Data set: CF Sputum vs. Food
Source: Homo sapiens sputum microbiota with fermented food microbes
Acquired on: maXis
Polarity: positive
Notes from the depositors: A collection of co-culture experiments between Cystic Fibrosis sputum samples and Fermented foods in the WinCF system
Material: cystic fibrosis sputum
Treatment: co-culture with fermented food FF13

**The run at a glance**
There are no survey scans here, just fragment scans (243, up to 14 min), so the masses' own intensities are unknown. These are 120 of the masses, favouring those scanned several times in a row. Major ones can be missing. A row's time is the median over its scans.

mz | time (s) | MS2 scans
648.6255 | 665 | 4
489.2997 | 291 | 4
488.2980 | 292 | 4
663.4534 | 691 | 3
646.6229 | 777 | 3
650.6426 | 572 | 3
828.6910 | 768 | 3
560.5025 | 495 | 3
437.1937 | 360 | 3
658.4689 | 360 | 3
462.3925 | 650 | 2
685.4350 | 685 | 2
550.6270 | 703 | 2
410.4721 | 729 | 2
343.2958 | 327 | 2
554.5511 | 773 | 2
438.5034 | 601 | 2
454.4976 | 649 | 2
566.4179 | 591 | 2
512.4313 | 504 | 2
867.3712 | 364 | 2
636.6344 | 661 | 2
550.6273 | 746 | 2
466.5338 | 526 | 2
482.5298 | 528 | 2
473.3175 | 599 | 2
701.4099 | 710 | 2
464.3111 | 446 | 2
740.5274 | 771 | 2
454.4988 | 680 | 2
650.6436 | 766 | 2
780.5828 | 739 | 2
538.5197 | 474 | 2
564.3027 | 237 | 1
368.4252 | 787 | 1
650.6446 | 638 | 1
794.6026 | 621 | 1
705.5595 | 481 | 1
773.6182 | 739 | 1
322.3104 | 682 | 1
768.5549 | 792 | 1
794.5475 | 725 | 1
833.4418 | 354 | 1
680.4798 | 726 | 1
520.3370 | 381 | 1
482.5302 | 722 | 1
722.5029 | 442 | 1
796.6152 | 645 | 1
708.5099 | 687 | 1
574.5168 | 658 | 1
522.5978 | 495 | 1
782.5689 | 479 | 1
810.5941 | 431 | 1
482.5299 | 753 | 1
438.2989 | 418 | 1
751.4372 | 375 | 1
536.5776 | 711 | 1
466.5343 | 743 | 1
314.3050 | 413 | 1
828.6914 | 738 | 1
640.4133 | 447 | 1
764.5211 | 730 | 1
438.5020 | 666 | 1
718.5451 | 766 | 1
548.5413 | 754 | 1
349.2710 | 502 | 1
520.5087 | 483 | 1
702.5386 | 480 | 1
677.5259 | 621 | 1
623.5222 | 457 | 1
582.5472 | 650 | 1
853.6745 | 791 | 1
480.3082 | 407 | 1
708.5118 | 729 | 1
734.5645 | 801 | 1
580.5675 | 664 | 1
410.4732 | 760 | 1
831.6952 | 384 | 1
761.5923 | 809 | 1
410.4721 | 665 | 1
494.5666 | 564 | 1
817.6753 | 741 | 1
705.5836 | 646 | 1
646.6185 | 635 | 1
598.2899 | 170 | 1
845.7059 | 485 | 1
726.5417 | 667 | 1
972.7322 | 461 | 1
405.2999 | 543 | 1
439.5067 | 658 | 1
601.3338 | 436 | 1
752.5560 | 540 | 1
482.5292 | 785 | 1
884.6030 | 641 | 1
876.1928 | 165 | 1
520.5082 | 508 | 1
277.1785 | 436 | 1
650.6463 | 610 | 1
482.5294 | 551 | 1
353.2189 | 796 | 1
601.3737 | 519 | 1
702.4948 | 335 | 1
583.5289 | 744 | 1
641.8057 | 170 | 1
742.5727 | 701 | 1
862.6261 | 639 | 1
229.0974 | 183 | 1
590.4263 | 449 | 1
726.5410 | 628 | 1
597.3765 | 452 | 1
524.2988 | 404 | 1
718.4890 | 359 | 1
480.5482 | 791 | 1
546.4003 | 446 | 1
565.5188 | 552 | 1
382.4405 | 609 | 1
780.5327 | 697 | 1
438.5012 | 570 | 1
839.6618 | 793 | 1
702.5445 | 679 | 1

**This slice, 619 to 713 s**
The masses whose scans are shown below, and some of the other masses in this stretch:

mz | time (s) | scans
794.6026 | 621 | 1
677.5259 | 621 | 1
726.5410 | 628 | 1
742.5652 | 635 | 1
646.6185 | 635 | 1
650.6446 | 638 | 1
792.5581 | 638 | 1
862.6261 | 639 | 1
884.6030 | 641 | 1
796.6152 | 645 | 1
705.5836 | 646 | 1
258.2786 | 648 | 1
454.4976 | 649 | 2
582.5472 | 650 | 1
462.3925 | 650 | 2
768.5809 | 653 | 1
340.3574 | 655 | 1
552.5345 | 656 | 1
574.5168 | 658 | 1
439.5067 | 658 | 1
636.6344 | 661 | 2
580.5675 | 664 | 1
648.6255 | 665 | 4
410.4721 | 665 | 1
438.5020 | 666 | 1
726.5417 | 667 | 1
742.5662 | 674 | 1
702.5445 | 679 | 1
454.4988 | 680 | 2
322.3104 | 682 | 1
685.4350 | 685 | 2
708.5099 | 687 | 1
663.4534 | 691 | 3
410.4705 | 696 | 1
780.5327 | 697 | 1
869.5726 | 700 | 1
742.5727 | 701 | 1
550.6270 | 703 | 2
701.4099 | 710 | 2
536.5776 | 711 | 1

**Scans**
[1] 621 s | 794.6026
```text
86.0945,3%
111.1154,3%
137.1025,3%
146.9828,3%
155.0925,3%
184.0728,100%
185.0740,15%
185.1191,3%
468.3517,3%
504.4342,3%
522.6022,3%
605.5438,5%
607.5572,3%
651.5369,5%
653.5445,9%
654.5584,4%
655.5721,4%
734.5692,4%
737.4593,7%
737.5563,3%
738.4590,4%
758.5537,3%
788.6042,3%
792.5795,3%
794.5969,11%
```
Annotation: Probably PC O-38:5, C46H84NO7P, as [M+H]+. Estimated probability 0.75.

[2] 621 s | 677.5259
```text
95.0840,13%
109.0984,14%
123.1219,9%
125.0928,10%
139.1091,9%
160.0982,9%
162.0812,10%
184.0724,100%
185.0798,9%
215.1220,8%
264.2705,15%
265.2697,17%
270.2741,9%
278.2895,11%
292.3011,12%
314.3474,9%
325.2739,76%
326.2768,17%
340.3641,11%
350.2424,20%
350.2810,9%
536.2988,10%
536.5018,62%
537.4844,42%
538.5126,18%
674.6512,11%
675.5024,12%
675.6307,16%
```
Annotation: Tentative composition C36H74N2O7P+. A better scan would help confirm this. Estimated probability 0.70.

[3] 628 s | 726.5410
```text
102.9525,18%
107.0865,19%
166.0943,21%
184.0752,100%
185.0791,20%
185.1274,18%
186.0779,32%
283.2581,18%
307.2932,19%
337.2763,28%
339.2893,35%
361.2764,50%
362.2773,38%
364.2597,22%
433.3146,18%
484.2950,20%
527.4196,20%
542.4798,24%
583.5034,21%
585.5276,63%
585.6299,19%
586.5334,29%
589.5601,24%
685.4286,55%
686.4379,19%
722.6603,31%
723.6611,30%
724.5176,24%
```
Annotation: Tentative composition C41H77NO7P+. A better scan would help confirm this.

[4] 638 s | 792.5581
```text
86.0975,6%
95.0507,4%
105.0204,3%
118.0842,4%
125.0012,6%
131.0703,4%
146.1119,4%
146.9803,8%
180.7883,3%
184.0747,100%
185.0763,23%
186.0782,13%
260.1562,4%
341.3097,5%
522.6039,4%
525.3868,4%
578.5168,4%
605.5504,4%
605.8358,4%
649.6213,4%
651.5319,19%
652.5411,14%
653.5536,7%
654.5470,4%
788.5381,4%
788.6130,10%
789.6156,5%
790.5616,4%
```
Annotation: Tentative composition C45H79NO8P+. A better scan would help confirm this.

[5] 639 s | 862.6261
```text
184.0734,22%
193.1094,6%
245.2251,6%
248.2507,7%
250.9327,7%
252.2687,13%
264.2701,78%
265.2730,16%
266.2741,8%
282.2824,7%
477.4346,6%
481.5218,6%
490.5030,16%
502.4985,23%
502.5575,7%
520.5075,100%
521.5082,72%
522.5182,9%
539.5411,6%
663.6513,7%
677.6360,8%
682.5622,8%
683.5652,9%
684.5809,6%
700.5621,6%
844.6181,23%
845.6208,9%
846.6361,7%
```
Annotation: Level 3: C46H87NO13 | [M+H]+ | Hex2Cer 18:1;O2/16:0 or isomer. Double-bond positions are not determined. (dihexosylceramide)

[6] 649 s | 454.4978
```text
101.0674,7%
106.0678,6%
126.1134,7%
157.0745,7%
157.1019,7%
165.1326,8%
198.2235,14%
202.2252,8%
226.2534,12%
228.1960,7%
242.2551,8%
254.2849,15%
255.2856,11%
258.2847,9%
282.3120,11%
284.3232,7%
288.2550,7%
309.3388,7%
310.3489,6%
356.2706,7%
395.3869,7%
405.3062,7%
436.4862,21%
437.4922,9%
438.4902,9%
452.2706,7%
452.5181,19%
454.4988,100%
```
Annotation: Tentative composition C30H64NO+.

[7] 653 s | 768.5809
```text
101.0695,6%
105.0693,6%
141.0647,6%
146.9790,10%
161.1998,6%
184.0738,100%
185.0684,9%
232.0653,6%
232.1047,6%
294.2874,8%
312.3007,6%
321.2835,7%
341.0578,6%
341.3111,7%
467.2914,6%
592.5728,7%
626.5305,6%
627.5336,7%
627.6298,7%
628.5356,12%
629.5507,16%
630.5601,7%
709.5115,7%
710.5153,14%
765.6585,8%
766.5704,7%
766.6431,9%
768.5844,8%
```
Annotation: Low-mass fragments fit 105.0693 C8H9+.

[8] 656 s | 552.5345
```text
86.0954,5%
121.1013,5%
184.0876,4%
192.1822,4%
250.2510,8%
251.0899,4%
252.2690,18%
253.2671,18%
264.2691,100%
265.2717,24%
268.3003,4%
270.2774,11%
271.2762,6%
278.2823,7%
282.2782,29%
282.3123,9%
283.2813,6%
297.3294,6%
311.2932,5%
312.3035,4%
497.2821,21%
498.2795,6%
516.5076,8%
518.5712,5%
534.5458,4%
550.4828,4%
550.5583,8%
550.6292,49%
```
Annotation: The fragments point to ceramide: Cer 18:1;O2/17:0, C35H69NO3, [M+H]+. Double-bond positions are not determined.

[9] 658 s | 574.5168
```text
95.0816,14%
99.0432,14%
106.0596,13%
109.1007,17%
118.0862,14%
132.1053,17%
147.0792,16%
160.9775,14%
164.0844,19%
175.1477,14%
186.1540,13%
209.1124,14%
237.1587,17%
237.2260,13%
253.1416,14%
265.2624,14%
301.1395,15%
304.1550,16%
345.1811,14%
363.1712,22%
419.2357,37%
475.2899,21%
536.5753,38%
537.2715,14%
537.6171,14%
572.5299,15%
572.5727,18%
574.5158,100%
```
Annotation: Elutes with scan 8, and together they fit one molecule, C35H69NO3, as [M+H]+ there and [M+Na]+ here. So this ion is probably C35H69NNaO3+.

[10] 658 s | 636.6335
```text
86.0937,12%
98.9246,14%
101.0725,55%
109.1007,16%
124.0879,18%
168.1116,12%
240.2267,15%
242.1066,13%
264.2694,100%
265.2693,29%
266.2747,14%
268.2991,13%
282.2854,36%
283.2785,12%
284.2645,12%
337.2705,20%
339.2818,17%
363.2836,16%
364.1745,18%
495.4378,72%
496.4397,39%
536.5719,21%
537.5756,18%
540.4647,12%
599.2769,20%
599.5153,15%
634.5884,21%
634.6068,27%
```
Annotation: Low-mass fragments fit 109.1007 C8H13+.

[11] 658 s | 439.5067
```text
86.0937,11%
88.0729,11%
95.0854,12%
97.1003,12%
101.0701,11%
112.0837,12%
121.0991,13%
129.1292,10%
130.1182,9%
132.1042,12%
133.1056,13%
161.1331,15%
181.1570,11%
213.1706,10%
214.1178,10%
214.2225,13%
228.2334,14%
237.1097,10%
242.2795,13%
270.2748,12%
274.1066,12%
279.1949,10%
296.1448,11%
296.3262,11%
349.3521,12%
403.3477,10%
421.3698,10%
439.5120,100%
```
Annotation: Tentative composition C30H64N+. What was isolated is the M+1 isotope of that ion.

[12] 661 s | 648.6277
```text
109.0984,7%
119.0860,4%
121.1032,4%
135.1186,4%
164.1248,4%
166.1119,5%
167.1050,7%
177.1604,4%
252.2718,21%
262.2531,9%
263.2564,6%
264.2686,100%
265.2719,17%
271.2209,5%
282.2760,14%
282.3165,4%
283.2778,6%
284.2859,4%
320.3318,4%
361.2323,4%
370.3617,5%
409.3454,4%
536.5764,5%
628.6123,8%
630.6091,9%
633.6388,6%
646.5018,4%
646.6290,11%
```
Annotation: Ion C42H82NO3+, likely [M+H]+ of C42H81NO3; structure open. Estimated probability 0.86. Likely class: Sphingolipids.

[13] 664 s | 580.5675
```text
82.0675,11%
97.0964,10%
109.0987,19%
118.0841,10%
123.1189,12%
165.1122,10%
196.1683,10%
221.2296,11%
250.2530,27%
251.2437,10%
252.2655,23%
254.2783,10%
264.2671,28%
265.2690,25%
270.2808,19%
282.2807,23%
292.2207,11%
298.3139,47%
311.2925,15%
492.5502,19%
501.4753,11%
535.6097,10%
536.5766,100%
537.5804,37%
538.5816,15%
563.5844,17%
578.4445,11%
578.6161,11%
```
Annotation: Mass differences fit CO2 to 536.5766. Tentatively the lipid Cer 37:1;O2 (C37H73NO3, [M+H]+).

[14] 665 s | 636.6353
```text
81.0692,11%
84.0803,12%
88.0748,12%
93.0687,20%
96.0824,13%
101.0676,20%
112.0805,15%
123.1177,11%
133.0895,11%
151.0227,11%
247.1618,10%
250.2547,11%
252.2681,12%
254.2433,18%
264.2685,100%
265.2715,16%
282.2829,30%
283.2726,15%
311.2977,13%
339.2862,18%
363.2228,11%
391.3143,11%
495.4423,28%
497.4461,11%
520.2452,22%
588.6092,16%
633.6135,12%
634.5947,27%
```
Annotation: Low-mass fragments fit 123.1177 C9H15+, 84.0803 C5H10N+, 81.0692 C6H9+.

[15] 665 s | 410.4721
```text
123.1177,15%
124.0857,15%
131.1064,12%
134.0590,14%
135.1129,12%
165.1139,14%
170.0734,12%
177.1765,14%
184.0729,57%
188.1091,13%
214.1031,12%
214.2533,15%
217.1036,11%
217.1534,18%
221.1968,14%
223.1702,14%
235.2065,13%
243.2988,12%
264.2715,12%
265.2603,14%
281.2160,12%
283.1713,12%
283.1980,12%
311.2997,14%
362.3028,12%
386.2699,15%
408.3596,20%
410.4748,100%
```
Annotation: Low-mass fragments fit 135.1129 C5H15N2O2+, 123.1177 C9H15+.

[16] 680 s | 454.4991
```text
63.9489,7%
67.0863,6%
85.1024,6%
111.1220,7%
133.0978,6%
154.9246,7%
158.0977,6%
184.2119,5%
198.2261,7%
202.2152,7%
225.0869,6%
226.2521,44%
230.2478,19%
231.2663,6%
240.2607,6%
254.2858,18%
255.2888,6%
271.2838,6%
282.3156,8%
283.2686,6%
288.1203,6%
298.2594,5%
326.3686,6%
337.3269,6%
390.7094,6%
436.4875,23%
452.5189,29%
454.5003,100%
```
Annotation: Tentative composition C30H64NO+.

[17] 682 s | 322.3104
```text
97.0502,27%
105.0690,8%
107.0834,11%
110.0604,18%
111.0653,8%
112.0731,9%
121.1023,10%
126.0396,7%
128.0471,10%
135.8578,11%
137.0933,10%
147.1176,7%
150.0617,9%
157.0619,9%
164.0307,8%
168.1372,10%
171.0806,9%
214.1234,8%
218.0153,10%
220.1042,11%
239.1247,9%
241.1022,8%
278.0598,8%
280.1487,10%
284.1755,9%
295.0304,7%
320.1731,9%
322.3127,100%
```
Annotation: Low-mass fragments fit 110.0604 C6H8NO+, 97.0502 C3H5N4+.

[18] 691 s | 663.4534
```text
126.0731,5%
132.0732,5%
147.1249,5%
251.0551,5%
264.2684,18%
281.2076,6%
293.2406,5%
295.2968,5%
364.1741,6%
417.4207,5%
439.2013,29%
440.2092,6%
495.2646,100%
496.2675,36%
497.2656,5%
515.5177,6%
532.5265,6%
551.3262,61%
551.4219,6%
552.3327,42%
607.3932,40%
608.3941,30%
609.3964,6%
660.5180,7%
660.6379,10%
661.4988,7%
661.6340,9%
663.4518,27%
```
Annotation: Mass differences fit C4H8 to 607.3932. The ion is C42H64O4P+. A better scan would help confirm this.

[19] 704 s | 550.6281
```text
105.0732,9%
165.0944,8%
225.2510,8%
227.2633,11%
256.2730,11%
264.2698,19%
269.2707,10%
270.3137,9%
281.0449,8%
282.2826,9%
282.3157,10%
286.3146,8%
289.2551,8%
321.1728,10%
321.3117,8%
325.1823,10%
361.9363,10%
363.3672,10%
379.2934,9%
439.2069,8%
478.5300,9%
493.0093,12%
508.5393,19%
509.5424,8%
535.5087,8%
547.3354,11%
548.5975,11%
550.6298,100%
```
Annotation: Tentative composition C38H80N+.

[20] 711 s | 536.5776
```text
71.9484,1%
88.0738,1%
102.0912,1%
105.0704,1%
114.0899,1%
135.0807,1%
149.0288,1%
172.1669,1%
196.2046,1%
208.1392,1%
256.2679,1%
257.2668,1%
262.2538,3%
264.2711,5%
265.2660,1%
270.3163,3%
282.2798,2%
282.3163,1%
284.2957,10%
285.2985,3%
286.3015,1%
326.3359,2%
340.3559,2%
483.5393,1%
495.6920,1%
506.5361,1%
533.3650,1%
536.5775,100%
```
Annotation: [M+H]+ of C36H73NO; a weak lead is N-octadecyloctadecanamide, CCCCCCCCCCCCCCCCCCNC(=O)CCCCCCCCCCCCCCCCC or something close to it.

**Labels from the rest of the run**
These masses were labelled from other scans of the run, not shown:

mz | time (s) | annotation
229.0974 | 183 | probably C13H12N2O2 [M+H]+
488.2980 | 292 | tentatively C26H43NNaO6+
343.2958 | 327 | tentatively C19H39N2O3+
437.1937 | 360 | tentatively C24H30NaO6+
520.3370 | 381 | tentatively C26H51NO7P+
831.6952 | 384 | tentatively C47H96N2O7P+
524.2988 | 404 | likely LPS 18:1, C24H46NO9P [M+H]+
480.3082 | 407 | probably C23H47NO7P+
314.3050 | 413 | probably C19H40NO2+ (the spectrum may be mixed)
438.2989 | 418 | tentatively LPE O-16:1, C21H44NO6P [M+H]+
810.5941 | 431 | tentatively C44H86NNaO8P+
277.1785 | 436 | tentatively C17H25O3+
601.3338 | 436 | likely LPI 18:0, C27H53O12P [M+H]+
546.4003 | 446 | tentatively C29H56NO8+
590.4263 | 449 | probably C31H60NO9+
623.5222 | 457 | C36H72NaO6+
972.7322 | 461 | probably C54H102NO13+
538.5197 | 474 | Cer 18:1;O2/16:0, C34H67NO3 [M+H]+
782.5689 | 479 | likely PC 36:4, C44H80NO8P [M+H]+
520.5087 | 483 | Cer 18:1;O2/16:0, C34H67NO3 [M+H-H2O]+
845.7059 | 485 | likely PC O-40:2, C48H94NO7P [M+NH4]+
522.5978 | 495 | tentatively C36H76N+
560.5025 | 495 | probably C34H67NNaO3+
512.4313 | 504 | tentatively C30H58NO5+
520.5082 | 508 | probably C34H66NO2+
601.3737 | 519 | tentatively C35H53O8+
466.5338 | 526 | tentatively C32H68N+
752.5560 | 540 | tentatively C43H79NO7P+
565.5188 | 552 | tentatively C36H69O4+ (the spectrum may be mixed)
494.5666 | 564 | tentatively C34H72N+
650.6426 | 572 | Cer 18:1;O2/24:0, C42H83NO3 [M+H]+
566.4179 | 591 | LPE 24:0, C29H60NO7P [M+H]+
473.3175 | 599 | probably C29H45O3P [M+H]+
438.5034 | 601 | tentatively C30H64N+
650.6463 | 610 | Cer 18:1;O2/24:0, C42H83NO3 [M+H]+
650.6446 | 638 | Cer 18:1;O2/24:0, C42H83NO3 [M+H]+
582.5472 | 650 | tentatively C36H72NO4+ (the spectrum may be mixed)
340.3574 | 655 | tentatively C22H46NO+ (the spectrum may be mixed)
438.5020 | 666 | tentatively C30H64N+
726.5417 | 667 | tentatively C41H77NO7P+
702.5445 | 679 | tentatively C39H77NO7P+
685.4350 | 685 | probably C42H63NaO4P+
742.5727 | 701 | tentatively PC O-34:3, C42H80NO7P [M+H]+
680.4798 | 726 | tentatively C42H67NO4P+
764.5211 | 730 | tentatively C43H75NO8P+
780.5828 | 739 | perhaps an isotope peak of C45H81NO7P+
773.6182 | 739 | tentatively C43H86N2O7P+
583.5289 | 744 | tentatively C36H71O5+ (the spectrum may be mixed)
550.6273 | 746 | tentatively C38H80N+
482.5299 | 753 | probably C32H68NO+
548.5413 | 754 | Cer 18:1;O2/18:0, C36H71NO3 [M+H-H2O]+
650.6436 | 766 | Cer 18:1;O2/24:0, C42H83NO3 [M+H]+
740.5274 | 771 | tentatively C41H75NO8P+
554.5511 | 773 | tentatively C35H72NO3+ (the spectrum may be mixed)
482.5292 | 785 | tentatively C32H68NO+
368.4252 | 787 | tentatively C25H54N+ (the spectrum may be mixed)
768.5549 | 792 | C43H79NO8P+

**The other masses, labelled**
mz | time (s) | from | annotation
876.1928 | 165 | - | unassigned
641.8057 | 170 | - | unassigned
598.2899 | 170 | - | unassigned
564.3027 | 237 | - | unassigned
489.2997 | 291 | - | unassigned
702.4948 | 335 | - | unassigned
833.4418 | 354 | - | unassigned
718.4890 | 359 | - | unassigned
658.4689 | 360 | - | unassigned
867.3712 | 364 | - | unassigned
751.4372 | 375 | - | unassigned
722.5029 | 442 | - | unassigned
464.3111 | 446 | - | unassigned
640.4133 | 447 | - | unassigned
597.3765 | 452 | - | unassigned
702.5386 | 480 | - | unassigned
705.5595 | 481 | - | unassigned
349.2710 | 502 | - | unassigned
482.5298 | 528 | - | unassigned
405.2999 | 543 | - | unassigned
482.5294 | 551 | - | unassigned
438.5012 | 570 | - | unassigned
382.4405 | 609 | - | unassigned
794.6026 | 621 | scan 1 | likely PC O-38:5, C46H84NO7P [M+H]+
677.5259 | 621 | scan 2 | tentatively C36H74N2O7P+
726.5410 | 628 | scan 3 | tentatively C41H77NO7P+
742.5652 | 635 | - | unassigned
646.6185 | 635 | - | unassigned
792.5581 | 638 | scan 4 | tentatively C45H79NO8P+
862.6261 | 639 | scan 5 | tentatively Hex2Cer 18:1;O2/16:0 or an isomer, C46H87NO13 [M+H]+
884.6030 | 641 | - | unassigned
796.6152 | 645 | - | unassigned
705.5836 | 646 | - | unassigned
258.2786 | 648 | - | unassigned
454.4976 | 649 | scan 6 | tentatively C30H64NO+
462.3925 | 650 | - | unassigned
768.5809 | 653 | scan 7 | unassigned
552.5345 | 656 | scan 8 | Cer 18:1;O2/17:0, C35H69NO3 [M+H]+
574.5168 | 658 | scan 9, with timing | probably [M+Na]+ of the molecule that gives 552.5345 (Cer 18:1;O2/17:0)
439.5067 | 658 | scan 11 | perhaps an isotope peak of C30H64N+
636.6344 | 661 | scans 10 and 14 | unassigned
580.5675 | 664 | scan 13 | tentatively Cer 37:1;O2, C37H73NO3 [M+H]+
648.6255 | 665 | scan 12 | probably C42H81NO3 [M+H]+
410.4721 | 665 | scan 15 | unassigned
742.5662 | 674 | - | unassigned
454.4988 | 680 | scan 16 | tentatively C30H64NO+
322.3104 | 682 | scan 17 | unassigned
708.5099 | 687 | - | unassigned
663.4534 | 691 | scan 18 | probably C42H64O4P+
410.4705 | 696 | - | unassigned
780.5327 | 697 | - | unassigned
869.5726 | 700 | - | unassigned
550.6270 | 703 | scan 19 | tentatively C38H80N+
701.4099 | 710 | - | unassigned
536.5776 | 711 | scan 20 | tentatively N-octadecyloctadecanamide or an isomer, C36H73NO [M+H]+, usually a lab contaminant
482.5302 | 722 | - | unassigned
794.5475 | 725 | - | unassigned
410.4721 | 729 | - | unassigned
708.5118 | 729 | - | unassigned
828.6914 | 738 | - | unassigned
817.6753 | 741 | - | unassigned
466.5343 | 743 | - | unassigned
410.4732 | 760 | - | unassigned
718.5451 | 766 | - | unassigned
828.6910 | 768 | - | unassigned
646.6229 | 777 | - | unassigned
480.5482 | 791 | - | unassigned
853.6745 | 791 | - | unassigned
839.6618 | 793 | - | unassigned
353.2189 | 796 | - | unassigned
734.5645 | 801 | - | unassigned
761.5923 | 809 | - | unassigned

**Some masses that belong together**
- At 656 s, 2 masses probably come from one molecule, Cer 18:1;O2/17:0 (C35H69NO3): 552.5345 [M+H]+ and 574.5168 [M+Na]+.